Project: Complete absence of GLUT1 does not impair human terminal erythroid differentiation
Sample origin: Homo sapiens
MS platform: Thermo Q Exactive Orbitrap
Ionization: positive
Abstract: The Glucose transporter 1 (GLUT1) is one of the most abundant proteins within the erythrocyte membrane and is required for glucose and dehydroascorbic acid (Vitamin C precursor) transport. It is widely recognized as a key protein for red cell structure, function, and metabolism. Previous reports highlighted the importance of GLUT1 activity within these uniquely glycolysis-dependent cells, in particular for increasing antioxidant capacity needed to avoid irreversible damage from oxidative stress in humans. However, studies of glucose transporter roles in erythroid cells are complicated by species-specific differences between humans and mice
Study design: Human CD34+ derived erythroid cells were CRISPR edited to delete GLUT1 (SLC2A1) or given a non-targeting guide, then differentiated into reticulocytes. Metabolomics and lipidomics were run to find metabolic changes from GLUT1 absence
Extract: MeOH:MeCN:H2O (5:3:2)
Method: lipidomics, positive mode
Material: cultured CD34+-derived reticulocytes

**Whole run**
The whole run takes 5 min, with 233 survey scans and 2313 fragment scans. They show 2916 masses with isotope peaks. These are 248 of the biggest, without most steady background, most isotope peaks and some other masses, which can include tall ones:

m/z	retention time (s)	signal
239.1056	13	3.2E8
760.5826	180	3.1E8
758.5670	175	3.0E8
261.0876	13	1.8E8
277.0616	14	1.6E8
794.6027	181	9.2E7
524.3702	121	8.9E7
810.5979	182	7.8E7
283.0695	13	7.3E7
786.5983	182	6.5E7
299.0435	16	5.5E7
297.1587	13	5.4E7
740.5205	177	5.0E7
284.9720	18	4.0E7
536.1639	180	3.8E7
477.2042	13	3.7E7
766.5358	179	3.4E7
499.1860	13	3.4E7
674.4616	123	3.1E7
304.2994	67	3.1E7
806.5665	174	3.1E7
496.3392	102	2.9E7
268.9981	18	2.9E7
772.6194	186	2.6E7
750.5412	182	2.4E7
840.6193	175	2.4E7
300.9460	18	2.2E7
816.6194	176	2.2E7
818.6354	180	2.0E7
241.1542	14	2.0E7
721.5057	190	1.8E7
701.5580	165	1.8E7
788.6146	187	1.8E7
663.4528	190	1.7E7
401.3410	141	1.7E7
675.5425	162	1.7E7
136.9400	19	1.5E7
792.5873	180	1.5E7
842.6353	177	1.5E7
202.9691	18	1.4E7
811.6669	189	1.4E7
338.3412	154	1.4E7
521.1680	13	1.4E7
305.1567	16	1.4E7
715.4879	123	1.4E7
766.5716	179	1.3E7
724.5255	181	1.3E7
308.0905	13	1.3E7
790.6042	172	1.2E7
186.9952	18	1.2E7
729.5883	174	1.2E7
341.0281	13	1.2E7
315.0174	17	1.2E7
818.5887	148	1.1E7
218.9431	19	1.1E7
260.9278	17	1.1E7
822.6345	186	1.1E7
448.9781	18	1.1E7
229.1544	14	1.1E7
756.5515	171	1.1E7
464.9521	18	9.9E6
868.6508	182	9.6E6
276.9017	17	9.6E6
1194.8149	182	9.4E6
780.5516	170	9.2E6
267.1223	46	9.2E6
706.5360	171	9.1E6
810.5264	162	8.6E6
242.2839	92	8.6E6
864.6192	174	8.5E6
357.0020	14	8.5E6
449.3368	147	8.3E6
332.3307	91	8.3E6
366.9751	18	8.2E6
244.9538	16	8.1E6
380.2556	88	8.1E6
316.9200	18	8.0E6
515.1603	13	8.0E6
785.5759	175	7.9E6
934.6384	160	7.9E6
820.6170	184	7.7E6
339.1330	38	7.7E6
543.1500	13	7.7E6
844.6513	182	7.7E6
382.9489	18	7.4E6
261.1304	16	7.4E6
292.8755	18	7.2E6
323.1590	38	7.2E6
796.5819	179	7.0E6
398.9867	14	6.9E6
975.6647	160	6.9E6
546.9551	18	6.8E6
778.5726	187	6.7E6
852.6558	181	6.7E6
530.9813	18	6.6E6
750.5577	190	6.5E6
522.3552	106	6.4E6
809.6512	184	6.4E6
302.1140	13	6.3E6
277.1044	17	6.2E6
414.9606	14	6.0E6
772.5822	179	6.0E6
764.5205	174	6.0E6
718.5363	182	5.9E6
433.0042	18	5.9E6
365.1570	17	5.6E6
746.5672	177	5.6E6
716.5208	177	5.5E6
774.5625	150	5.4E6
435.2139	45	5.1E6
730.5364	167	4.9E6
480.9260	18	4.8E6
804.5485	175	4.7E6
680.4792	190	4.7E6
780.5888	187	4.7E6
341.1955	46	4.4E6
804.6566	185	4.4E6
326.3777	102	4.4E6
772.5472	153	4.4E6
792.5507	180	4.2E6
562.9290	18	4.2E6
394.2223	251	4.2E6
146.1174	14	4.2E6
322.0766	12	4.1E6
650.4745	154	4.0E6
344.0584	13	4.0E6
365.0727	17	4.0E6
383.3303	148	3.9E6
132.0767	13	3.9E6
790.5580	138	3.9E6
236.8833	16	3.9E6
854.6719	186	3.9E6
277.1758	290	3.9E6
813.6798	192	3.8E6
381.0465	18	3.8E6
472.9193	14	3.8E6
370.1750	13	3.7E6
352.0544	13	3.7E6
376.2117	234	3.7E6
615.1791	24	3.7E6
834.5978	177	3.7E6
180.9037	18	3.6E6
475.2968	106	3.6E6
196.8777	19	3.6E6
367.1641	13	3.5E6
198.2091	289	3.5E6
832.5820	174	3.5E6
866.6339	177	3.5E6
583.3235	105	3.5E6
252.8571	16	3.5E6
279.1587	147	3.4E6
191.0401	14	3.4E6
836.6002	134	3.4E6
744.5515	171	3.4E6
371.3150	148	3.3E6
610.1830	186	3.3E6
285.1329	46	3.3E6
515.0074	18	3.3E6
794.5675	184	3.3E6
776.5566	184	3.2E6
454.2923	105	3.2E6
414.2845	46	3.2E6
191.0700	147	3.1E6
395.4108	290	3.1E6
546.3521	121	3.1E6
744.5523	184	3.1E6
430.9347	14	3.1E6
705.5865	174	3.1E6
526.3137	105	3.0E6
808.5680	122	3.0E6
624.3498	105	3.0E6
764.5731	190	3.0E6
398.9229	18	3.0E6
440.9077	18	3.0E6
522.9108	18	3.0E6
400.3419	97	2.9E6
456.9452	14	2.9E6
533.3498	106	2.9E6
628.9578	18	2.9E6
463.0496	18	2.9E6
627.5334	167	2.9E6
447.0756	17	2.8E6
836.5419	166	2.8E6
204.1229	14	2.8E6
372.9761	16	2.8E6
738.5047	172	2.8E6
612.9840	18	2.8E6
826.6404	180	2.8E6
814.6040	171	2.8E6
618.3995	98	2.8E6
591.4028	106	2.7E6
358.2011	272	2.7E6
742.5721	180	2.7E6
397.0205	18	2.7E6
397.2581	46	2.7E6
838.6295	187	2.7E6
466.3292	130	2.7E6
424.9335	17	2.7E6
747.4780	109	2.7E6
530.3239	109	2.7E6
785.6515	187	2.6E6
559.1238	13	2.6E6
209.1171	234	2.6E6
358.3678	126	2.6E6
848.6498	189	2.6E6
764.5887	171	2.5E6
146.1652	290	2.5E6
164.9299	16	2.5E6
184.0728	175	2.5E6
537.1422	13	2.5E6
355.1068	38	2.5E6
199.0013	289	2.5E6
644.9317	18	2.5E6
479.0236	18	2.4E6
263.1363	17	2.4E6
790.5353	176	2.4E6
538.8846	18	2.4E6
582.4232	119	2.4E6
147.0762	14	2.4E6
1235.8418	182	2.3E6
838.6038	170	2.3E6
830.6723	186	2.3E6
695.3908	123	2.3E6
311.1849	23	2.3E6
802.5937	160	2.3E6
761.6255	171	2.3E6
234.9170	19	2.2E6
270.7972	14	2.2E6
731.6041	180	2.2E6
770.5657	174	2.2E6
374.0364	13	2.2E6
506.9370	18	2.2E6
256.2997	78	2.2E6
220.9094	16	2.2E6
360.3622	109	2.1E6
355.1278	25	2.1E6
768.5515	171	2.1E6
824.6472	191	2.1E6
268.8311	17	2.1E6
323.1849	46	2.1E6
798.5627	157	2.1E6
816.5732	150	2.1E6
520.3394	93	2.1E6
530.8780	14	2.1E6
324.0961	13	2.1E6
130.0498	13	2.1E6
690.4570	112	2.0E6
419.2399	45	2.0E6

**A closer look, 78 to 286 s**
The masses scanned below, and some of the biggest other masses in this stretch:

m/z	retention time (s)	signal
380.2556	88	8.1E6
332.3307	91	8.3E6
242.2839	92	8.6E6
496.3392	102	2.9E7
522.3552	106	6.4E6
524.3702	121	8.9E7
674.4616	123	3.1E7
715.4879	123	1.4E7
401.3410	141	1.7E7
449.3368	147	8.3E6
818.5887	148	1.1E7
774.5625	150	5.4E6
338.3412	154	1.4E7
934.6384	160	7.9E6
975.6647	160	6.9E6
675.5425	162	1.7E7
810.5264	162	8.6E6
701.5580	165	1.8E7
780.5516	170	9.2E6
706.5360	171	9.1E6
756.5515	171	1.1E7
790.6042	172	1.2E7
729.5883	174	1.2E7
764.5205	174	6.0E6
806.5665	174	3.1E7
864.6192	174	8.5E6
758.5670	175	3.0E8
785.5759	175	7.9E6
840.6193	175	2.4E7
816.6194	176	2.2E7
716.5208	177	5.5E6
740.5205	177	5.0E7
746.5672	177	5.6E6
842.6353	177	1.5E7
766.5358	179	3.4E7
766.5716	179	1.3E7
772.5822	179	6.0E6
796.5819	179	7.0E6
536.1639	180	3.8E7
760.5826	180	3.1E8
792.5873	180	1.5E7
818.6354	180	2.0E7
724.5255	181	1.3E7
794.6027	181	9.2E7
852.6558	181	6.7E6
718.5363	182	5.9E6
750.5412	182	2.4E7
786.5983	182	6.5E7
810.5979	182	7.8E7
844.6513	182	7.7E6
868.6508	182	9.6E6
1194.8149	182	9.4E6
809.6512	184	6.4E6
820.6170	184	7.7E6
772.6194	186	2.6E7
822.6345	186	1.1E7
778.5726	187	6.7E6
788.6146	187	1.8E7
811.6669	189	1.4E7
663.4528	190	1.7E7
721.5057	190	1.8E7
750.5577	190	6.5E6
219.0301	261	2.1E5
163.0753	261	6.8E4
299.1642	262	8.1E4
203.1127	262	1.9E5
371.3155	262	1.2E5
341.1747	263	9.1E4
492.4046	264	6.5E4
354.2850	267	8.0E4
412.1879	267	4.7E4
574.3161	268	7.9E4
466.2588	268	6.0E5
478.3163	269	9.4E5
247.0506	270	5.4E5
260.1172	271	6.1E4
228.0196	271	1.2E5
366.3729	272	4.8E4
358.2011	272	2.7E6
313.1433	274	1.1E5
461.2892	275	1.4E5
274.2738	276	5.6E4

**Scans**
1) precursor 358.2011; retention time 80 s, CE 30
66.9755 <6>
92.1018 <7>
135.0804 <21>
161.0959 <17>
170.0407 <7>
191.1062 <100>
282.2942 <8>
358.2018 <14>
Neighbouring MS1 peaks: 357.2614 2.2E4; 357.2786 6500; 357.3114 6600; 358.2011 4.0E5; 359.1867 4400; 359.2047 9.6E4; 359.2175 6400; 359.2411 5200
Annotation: Likely Bisphenol A diglycidyl ether, CC(C)(c1ccc(OCC2CO2)cc1)c1ccc(OCC2CO2)cc1 (C21H24O4, [M+NH4]+). Confidence 0.87. Class: Benzene and substituted derivatives. A better scan would help confirm this.
Possible structures for C21H24O4 [M+NH4]+ (probability):
- Bisphenol A diglycidyl ether, CC(C)(c1ccc(OCC2CO2)cc1)c1ccc(OCC2CO2)cc1, p=87%
- other, p=13%
Peaks:
- 135.0804 = C9H11O+
- 161.0959 = C11H13O+
- 191.1062 = C12H15O2+ (*C(C)(C)c1ccc(OCC2CO2)cc1)
- 358.2018 = precursor

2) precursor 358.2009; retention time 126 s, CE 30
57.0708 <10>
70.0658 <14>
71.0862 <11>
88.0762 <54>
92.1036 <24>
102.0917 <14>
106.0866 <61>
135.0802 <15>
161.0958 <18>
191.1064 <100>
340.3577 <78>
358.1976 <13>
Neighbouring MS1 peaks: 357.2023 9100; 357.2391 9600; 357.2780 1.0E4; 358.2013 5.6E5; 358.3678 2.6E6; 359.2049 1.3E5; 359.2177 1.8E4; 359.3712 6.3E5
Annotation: The ion is C21H28NO4+. Confidence 0.99. Class: Benzene and substituted derivatives.
Peaks:
- 57.0708 = C4H9+
- 71.0862 = C5H11+
- 135.0802 = C9H11O+
- 161.0958 = C11H13O+
- 191.1064 = C12H15O2+

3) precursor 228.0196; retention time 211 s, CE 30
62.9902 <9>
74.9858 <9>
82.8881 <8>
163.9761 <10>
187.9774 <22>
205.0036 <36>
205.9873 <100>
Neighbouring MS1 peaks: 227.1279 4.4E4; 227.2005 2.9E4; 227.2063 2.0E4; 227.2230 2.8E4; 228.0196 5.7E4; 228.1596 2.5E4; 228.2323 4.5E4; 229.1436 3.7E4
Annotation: Likely inorganic or metal-containing ion. Confidence 0.80. The spectrum may be mixed.

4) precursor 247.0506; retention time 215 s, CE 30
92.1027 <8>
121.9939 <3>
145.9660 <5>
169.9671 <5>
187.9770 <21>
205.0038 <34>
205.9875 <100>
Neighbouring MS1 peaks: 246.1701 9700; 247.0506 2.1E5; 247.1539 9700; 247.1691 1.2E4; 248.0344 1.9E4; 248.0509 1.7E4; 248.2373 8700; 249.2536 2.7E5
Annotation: Likely inorganic or metal-containing ion. Confidence 0.80.

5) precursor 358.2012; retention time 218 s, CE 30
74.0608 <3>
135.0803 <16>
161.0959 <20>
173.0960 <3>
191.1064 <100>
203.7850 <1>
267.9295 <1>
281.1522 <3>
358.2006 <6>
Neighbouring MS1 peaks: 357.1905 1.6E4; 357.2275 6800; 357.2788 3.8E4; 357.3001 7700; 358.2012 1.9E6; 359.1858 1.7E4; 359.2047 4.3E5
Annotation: The ion is C21H28NO4+. Confidence 1.00. Class: Benzene and substituted derivatives.
Peaks:
- 135.0803 = C9H11O+
- 161.0959 = C11H13O+
- 191.1064 = C12H15O2+
- 358.2006 = precursor

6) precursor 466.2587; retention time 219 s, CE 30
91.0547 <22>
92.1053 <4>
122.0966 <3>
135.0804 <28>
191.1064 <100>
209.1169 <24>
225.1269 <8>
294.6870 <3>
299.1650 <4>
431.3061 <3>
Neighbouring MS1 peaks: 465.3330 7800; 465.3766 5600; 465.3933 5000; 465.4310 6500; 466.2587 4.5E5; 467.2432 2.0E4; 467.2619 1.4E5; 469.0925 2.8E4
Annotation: C28H36NO5+; most likely C28H32O5 as [M+NH4]+. No structure assigned. Confidence 0.93. Class: Benzene and substituted derivatives.
Possible structures for C28H32O5 [M+NH4]+ (probability):
- CC(C)(c1ccc(OCC(O)COCc2ccccc2)cc1)c1ccc(OCC2CO2)cc1 (in silico), p=19%
- other, p=81%
Peaks:
- 91.0547 = C7H7+
- 135.0804 = C9H11O+
- 191.1064 = C12H15O2+
- 209.1169 = C12H17O3+

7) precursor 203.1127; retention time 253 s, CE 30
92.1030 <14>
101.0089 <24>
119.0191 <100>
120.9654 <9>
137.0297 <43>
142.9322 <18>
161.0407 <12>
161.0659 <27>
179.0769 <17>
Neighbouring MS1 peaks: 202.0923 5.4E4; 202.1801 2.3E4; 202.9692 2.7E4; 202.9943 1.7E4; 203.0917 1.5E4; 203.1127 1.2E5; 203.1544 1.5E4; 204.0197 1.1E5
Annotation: Reads as magnesium adduct ion (MgC8H19O4+). Confidence 0.80. The spectrum may be mixed.

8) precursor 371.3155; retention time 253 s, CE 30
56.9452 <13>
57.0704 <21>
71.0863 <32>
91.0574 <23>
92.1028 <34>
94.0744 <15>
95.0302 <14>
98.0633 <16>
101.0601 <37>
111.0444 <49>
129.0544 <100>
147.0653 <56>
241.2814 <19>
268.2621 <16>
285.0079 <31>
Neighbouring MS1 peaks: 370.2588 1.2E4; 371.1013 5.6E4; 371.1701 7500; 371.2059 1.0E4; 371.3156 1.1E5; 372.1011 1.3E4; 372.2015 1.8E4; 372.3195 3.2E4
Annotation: Likely Di(2-ethylhexyl) adipate, CCCCC(CC)COC(=O)CCCCC(=O)OCC(CC)CCCC (C22H42O4, [M+H]+). Confidence 0.85. Class: Fatty Acyls.
Possible structures for C22H42O4 [M+H]+ (probability):
- Di(2-ethylhexyl) adipate, CCCCC(CC)COC(=O)CCCCC(=O)OCC(CC)CCCC, p=85%
- other, p=15%
Peaks:
- 57.0704 = C4H9+ (*CCCC)
- 71.0863 = C5H11+
- 101.0601 = C5H9O2+
- 111.0444 = C6H7O2+
- 129.0544 = C6H9O3+
- 147.0653 = C6H11O4+

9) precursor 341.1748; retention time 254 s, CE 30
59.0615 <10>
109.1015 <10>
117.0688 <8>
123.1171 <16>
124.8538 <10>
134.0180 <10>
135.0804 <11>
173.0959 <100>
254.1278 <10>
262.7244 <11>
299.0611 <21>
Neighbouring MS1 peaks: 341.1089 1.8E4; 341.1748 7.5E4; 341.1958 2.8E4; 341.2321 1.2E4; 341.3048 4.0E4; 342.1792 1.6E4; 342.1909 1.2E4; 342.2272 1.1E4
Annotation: Ion formula probably C21H25O4+. Confidence 0.72. The spectrum may be mixed.
Possible structures for C21H24O4 [M+H]+ (probability):
- Bisphenol A diglycidyl ether, CC(C)(c1ccc(OCC2CO2)cc1)c1ccc(OCC2CO2)cc1, p=25%
- other, p=75%
Peaks:
- 109.1015 = C8H13+
- 123.1171 = C9H15+
- 135.0804 = C9H11O+
- 173.0959 = C12H13O+

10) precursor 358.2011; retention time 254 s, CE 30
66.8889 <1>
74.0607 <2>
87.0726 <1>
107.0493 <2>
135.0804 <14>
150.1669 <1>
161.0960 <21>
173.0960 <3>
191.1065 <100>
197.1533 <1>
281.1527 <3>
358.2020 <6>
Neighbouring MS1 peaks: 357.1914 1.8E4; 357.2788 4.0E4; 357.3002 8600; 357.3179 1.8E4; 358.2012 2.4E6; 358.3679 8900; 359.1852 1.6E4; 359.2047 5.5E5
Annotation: C21H24O4, seen as [M+NH4]+. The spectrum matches Bisphenol A diglycidyl ether, c1cc(C(C)(C)c2ccc(OCC3CO3)cc2)ccc1OCC1CO1 (MSI level 2). Compound class: Benzenoids > Benzene and substituted derivatives.
Peaks:
- 74.0607 = C3H8NO+
- 107.0493 = C7H7O+
- 135.0804 = C9H11O+
- 161.0960 = C11H13O+
- 173.0960 = C12H13O+
- 191.1065 = C12H15O2+ (*C(C)(C)c1ccc(OCC2CO2)cc1)
- 358.2020 = precursor

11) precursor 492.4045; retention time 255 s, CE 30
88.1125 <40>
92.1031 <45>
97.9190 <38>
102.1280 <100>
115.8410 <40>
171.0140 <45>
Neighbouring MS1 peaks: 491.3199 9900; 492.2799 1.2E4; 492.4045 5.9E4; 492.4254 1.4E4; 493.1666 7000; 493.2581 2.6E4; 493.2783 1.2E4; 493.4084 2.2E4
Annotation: Ion formula probably C30H54NO4+. Some main peaks are unassigned, so the spectrum may be mixed.

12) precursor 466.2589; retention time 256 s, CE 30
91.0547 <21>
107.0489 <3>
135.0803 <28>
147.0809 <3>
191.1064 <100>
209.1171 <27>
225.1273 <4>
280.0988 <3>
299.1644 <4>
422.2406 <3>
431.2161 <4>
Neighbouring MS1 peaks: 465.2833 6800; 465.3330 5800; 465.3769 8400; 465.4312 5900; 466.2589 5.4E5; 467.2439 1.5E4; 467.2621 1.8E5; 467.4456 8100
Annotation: C28H36NO5+; most likely C28H32O5 as [M+NH4]+. No structure assigned. Confidence 0.93. Class: Benzene and substituted derivatives.
Possible structures for C28H32O5 [M+NH4]+ (probability):
- CC(C)(c1ccc(OCC(O)COCc2ccccc2)cc1)c1ccc(OCC2CO2)cc1 (in silico), p=19%
- other, p=81%
Peaks:
- 91.0547 = C7H7+
- 135.0803 = C9H11O+
- 191.1064 = C12H15O2+
- 209.1171 = C12H17O3+
- 225.1273 = C16H17O+

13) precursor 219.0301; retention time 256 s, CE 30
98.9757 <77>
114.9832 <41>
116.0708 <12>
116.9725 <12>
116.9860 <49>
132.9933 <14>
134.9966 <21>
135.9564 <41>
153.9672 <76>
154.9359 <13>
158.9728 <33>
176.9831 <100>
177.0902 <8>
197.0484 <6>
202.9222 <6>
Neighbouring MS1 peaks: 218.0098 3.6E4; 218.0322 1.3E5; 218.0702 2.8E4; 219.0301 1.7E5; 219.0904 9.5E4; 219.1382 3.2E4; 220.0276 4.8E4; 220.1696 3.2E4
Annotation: Likely inorganic or metal-containing ion. Confidence 0.80. The spectrum may be mixed.

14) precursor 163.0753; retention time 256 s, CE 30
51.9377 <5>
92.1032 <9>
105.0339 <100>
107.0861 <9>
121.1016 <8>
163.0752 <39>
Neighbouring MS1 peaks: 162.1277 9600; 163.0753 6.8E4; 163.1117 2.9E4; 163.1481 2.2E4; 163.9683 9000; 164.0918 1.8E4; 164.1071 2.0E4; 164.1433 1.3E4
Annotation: The ion is C10H11O2+. Confidence 1.00.
Possible structures (probability):
- Allyl benzoate, C=CCOC(=O)c1ccccc1 as [M+H]+, p=23%
- Benzoylacetone, CC(=O)CC(=O)c1ccccc1 as [M+H]+, p=15%
- 3-hydroxypropyl benzoate, O=C(OCCCO)c1ccccc1 as [M+H-H2O]+, p=5%
- other, p=57%
Peaks:
- 105.0339 = C7H5O+ (C3H6O lost)
- 107.0861 = C8H11+ (C2O2 lost)
- 163.0752 = precursor

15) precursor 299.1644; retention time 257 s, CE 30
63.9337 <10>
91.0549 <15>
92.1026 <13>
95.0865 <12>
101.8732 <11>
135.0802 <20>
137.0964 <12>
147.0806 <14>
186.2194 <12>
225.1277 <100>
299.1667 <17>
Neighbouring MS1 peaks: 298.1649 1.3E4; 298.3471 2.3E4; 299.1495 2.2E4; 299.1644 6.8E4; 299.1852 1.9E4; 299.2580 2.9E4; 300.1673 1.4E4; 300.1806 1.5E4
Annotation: C19H23O3+; most likely C19H22O3 as [M+H]+. No structure assigned. Confidence 0.82. The spectrum may be mixed.
Peaks:
- 91.0549 = C7H7+
- 95.0865 = C7H11+
- 135.0802 = C9H11O+
- 137.0964 = C9H13O+
- 147.0806 = C10H11O+
- 225.1277 = C16H17O+ (C3H6O2 lost)
- 299.1667 = precursor

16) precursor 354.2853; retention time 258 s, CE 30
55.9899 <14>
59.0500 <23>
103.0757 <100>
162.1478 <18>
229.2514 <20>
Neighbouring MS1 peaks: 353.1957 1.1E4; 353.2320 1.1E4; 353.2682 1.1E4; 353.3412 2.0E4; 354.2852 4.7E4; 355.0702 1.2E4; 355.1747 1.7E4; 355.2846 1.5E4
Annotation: Ion formula probably C17H40NO6+. Confidence 0.69. Class: Organooxygen compounds. A better scan would help confirm this.
Possible structures for C17H36O6 [M+NH4]+ (probability):
- CCCCCCOCCOCCOCCOCCOCCOC, p=14%
- other, p=86%
Peaks:
- 59.0500 = C3H7O+
- 103.0757 = C5H11O2+

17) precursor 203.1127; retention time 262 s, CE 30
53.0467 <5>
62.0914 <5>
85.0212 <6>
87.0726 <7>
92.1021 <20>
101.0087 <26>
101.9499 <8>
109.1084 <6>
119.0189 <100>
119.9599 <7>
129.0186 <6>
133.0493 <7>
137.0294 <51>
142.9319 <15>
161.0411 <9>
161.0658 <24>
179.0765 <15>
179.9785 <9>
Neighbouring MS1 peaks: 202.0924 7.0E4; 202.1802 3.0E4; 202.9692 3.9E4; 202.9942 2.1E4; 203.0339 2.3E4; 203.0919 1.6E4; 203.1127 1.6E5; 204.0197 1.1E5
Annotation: Reads as magnesium adduct ion (MgC8H19O4+). Confidence 0.80. The spectrum may be mixed.

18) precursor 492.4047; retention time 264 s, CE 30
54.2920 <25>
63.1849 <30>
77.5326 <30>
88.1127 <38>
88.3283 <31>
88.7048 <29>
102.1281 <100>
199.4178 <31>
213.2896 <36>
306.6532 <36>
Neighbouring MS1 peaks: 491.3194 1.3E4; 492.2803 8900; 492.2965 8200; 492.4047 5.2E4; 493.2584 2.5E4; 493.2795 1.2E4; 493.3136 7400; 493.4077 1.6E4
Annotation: Ion formula probably C30H54NO4+. Some main peaks are unassigned, so the spectrum may be mixed.

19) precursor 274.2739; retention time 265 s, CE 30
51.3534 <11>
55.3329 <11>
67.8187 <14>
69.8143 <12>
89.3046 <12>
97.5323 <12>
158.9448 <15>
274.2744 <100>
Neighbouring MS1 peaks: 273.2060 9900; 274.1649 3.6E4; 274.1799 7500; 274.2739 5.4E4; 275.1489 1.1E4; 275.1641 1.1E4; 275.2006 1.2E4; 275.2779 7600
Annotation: Ion formula probably C16H36NO2+. A better scan would help confirm this. The spectrum may be mixed.

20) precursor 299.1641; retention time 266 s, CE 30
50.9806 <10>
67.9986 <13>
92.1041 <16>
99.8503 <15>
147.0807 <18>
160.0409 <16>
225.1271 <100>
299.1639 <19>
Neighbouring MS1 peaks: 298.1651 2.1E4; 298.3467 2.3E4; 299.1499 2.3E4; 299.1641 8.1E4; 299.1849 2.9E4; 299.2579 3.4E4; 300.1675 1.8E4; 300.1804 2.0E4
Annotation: Ion formula probably C19H23O3+. A better scan would help confirm this. Confidence 0.72. The spectrum may be mixed.
Peaks:
- 147.0807 = C10H11O+
- 225.1271 = C16H17O+ (C3H6O2 lost)
- 299.1639 = precursor

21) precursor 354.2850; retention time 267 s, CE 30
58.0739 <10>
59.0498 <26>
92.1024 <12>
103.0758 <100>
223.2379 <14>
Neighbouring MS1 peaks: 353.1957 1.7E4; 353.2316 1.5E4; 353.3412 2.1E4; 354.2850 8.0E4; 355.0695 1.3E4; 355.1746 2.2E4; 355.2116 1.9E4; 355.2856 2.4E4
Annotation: Ion formula probably C17H40NO6+. Confidence 0.69. Class: Organooxygen compounds. A better scan would help confirm this.
Possible structures for C17H36O6 [M+NH4]+ (probability):
- CCCCCCOCCOCCOCCOCCOCCOC, p=14%
- other, p=86%
Peaks:
- 59.0498 = C3H7O+
- 103.0758 = C5H11O2+

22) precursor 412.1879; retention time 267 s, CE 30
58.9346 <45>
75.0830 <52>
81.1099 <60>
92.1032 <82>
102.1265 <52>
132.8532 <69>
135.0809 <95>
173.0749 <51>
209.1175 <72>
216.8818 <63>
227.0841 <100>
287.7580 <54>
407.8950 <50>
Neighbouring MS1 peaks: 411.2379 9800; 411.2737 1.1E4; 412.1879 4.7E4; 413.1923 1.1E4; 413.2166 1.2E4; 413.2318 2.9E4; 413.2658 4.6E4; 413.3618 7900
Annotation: Likely CC(C)(c1ccc(OCC(O)CO)cc1)c1ccc(OCC(O)CCl)cc1 (C21H27ClO5, [M+NH4]+). Some main peaks are unassigned, so the spectrum may be mixed.

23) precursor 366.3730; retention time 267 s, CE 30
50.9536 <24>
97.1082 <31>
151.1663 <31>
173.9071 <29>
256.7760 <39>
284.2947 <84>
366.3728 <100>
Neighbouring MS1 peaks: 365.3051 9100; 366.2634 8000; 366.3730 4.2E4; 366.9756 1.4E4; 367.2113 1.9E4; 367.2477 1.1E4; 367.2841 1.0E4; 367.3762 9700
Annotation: Ion formula probably C24H48NO+.

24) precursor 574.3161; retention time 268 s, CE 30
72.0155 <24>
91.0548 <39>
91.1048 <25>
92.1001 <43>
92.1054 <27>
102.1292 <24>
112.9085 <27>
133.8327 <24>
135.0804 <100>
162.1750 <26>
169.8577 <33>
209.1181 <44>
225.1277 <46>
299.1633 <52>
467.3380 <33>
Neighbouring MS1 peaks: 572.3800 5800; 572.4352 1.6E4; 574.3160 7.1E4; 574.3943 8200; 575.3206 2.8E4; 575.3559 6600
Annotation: Ion formula probably C35H44NO6+. A better scan would help confirm this.

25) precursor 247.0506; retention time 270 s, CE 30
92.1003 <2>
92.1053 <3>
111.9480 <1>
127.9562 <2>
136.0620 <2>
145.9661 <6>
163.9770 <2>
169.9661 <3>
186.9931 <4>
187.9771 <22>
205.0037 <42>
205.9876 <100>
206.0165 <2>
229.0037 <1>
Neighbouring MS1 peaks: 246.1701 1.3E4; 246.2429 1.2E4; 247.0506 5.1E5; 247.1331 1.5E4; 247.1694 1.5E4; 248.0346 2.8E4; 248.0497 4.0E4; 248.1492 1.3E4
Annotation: Likely inorganic or metal-containing ion. Confidence 0.80.

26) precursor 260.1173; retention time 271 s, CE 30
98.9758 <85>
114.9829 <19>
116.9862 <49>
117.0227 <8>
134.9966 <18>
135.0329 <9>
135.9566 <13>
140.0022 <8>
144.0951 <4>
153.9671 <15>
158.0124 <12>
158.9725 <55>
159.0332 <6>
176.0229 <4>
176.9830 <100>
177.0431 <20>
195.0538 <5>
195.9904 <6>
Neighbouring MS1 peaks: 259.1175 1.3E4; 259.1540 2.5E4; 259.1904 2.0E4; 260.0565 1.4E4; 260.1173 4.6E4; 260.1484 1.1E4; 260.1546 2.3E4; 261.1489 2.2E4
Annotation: Reads as calcium adduct ion (CaC10H22NO4+). Confidence 0.93. The spectrum may be mixed.

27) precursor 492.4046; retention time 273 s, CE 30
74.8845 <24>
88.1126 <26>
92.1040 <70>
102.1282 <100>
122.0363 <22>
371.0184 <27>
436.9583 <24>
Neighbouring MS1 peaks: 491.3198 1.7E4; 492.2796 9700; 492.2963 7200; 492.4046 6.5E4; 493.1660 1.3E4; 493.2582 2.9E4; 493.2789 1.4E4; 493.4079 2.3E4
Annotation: Ion formula probably C30H54NO4+. A better scan would help confirm this. Confidence 0.70.
Peaks:
- 88.1126 = C5H14N+
- 102.1282 = C6H16N+
- 122.0363 = C7H6O2+•

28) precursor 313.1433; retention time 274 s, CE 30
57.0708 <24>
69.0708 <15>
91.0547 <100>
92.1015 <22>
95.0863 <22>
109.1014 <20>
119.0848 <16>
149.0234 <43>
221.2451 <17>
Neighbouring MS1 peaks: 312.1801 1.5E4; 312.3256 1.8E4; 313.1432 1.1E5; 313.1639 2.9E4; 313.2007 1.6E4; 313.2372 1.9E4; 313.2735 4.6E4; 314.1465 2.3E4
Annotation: [M+H]+ of C19H20O4; probably Benzyl butyl phthalate, CCCCOC(=O)c1ccccc1C(=O)OCc1ccccc1 or a near isomer. Confidence 0.89. Class: Benzene and substituted derivatives. The spectrum may be mixed.
Peaks:
- 57.0708 = C4H9+
- 69.0708 = C5H9+
- 91.0547 = C7H7+
- 95.0863 = C7H11+
- 109.1014 = C8H13+
- 149.0234 = C8H5O3+

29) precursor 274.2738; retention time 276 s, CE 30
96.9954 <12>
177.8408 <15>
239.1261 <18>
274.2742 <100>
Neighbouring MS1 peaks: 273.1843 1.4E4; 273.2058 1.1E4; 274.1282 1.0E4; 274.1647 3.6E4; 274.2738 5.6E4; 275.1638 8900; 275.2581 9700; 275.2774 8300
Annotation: Ion formula probably C16H36NO2+. The spectrum may be mixed.

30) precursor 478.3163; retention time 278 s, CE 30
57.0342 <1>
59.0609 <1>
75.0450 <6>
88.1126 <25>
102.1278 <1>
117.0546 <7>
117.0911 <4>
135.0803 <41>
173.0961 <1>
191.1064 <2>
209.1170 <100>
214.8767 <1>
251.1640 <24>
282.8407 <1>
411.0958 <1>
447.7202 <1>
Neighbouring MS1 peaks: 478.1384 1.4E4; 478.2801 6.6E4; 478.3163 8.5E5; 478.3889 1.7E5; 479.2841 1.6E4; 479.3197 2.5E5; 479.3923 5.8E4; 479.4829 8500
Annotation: Ion formula probably C27H44NO6+. Confidence 0.81. Class: Benzene and substituted derivatives.
Peaks:
- 75.0450 = C3H7O2+
- 117.0546 = C5H9O3+
- 117.0911 = C6H13O2+
- 135.0803 = C9H11O+
- 209.1170 = C12H17O3+
- 251.1640 = C15H23O3+

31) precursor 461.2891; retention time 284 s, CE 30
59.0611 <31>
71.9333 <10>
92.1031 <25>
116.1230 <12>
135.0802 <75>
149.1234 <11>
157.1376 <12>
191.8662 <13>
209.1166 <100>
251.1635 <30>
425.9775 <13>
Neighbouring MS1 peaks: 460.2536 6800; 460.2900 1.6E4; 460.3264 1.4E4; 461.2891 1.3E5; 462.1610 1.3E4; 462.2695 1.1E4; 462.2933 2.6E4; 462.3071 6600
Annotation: Ion formula probably C27H41O6+. This ion alone may not settle the call.

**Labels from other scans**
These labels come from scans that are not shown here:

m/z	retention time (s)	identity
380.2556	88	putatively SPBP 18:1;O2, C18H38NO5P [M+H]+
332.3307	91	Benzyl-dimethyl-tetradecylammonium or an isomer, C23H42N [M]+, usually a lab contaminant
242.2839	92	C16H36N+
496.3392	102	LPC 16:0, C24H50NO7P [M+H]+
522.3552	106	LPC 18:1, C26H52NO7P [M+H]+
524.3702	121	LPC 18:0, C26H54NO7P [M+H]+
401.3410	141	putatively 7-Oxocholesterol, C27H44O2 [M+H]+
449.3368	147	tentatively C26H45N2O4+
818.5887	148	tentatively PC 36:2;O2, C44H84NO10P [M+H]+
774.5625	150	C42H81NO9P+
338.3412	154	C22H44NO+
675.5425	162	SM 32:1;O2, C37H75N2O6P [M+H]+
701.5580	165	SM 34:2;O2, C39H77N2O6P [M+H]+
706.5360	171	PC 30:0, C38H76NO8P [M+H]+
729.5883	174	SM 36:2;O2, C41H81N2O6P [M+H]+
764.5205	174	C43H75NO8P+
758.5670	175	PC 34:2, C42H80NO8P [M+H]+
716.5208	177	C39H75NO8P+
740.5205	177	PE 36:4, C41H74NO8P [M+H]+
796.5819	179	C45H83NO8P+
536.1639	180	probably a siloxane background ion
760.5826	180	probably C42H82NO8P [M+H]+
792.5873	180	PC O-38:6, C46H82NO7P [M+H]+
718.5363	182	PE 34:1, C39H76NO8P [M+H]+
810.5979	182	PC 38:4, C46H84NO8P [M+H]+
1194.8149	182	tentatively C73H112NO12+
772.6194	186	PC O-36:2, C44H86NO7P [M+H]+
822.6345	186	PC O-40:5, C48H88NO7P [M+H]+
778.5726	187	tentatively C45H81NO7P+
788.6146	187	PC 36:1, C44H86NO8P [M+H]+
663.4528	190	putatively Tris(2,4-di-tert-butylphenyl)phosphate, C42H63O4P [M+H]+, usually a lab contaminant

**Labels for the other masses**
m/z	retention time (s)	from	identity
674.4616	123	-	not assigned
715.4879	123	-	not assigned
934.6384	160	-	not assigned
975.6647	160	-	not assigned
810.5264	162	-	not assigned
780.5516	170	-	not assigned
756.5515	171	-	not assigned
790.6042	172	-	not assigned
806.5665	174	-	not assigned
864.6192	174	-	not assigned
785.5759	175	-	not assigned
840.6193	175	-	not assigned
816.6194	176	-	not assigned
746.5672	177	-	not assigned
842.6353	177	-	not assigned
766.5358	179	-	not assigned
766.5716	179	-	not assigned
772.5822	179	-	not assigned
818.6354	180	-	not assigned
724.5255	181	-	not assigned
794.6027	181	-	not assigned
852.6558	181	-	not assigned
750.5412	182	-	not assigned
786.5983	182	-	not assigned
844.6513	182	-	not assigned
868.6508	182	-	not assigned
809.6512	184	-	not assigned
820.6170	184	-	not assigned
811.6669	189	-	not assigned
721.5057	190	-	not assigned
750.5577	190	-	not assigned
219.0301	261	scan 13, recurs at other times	probably an inorganic or metal-containing ion (perhaps background, or a peak's tail)
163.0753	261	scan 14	C10H11O2+
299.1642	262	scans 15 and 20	probably C19H22O3 [M+H]+ (the spectrum may be mixed)
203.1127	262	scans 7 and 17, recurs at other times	probably a magnesium adduct ion (perhaps background, or a peak's tail)
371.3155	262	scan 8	likely Di(2-ethylhexyl) adipate, C22H42O4 [M+H]+, usually a lab contaminant
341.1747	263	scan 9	tentatively C21H25O4+ (the spectrum may be mixed)
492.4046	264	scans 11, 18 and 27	tentatively C30H54NO4+ (the spectrum may be mixed)
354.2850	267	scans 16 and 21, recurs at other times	tentatively C17H40NO6+ (perhaps background, or a peak's tail)
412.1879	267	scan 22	likely CC(C)(c1ccc(OCC(O)CO)cc1)c1ccc(OCC(O)CCl)cc1, C21H27ClO5 [M+NH4]+ (the spectrum may be mixed)
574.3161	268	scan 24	tentatively C35H44NO6+
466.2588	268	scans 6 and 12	probably C28H32O5 [M+NH4]+
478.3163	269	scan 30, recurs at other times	tentatively C27H44NO6+ (perhaps background, or a peak's tail)
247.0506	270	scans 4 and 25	probably an inorganic or metal-containing ion
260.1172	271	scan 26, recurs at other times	probably a calcium adduct ion (perhaps background, or a peak's tail)
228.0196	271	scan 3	probably an inorganic or metal-containing ion
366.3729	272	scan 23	tentatively C24H48NO+
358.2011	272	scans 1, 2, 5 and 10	likely Bisphenol A diglycidyl ether, C21H24O4 [M+NH4]+, usually a lab contaminant
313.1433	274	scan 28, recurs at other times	likely Benzyl butyl phthalate or an isomer, C19H20O4 [M+H]+ (the spectrum may be mixed), usually a lab contaminant (perhaps background, or a peak's tail)
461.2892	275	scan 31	tentatively C27H41O6+
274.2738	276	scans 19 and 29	tentatively C16H36NO2+ (the spectrum may be mixed)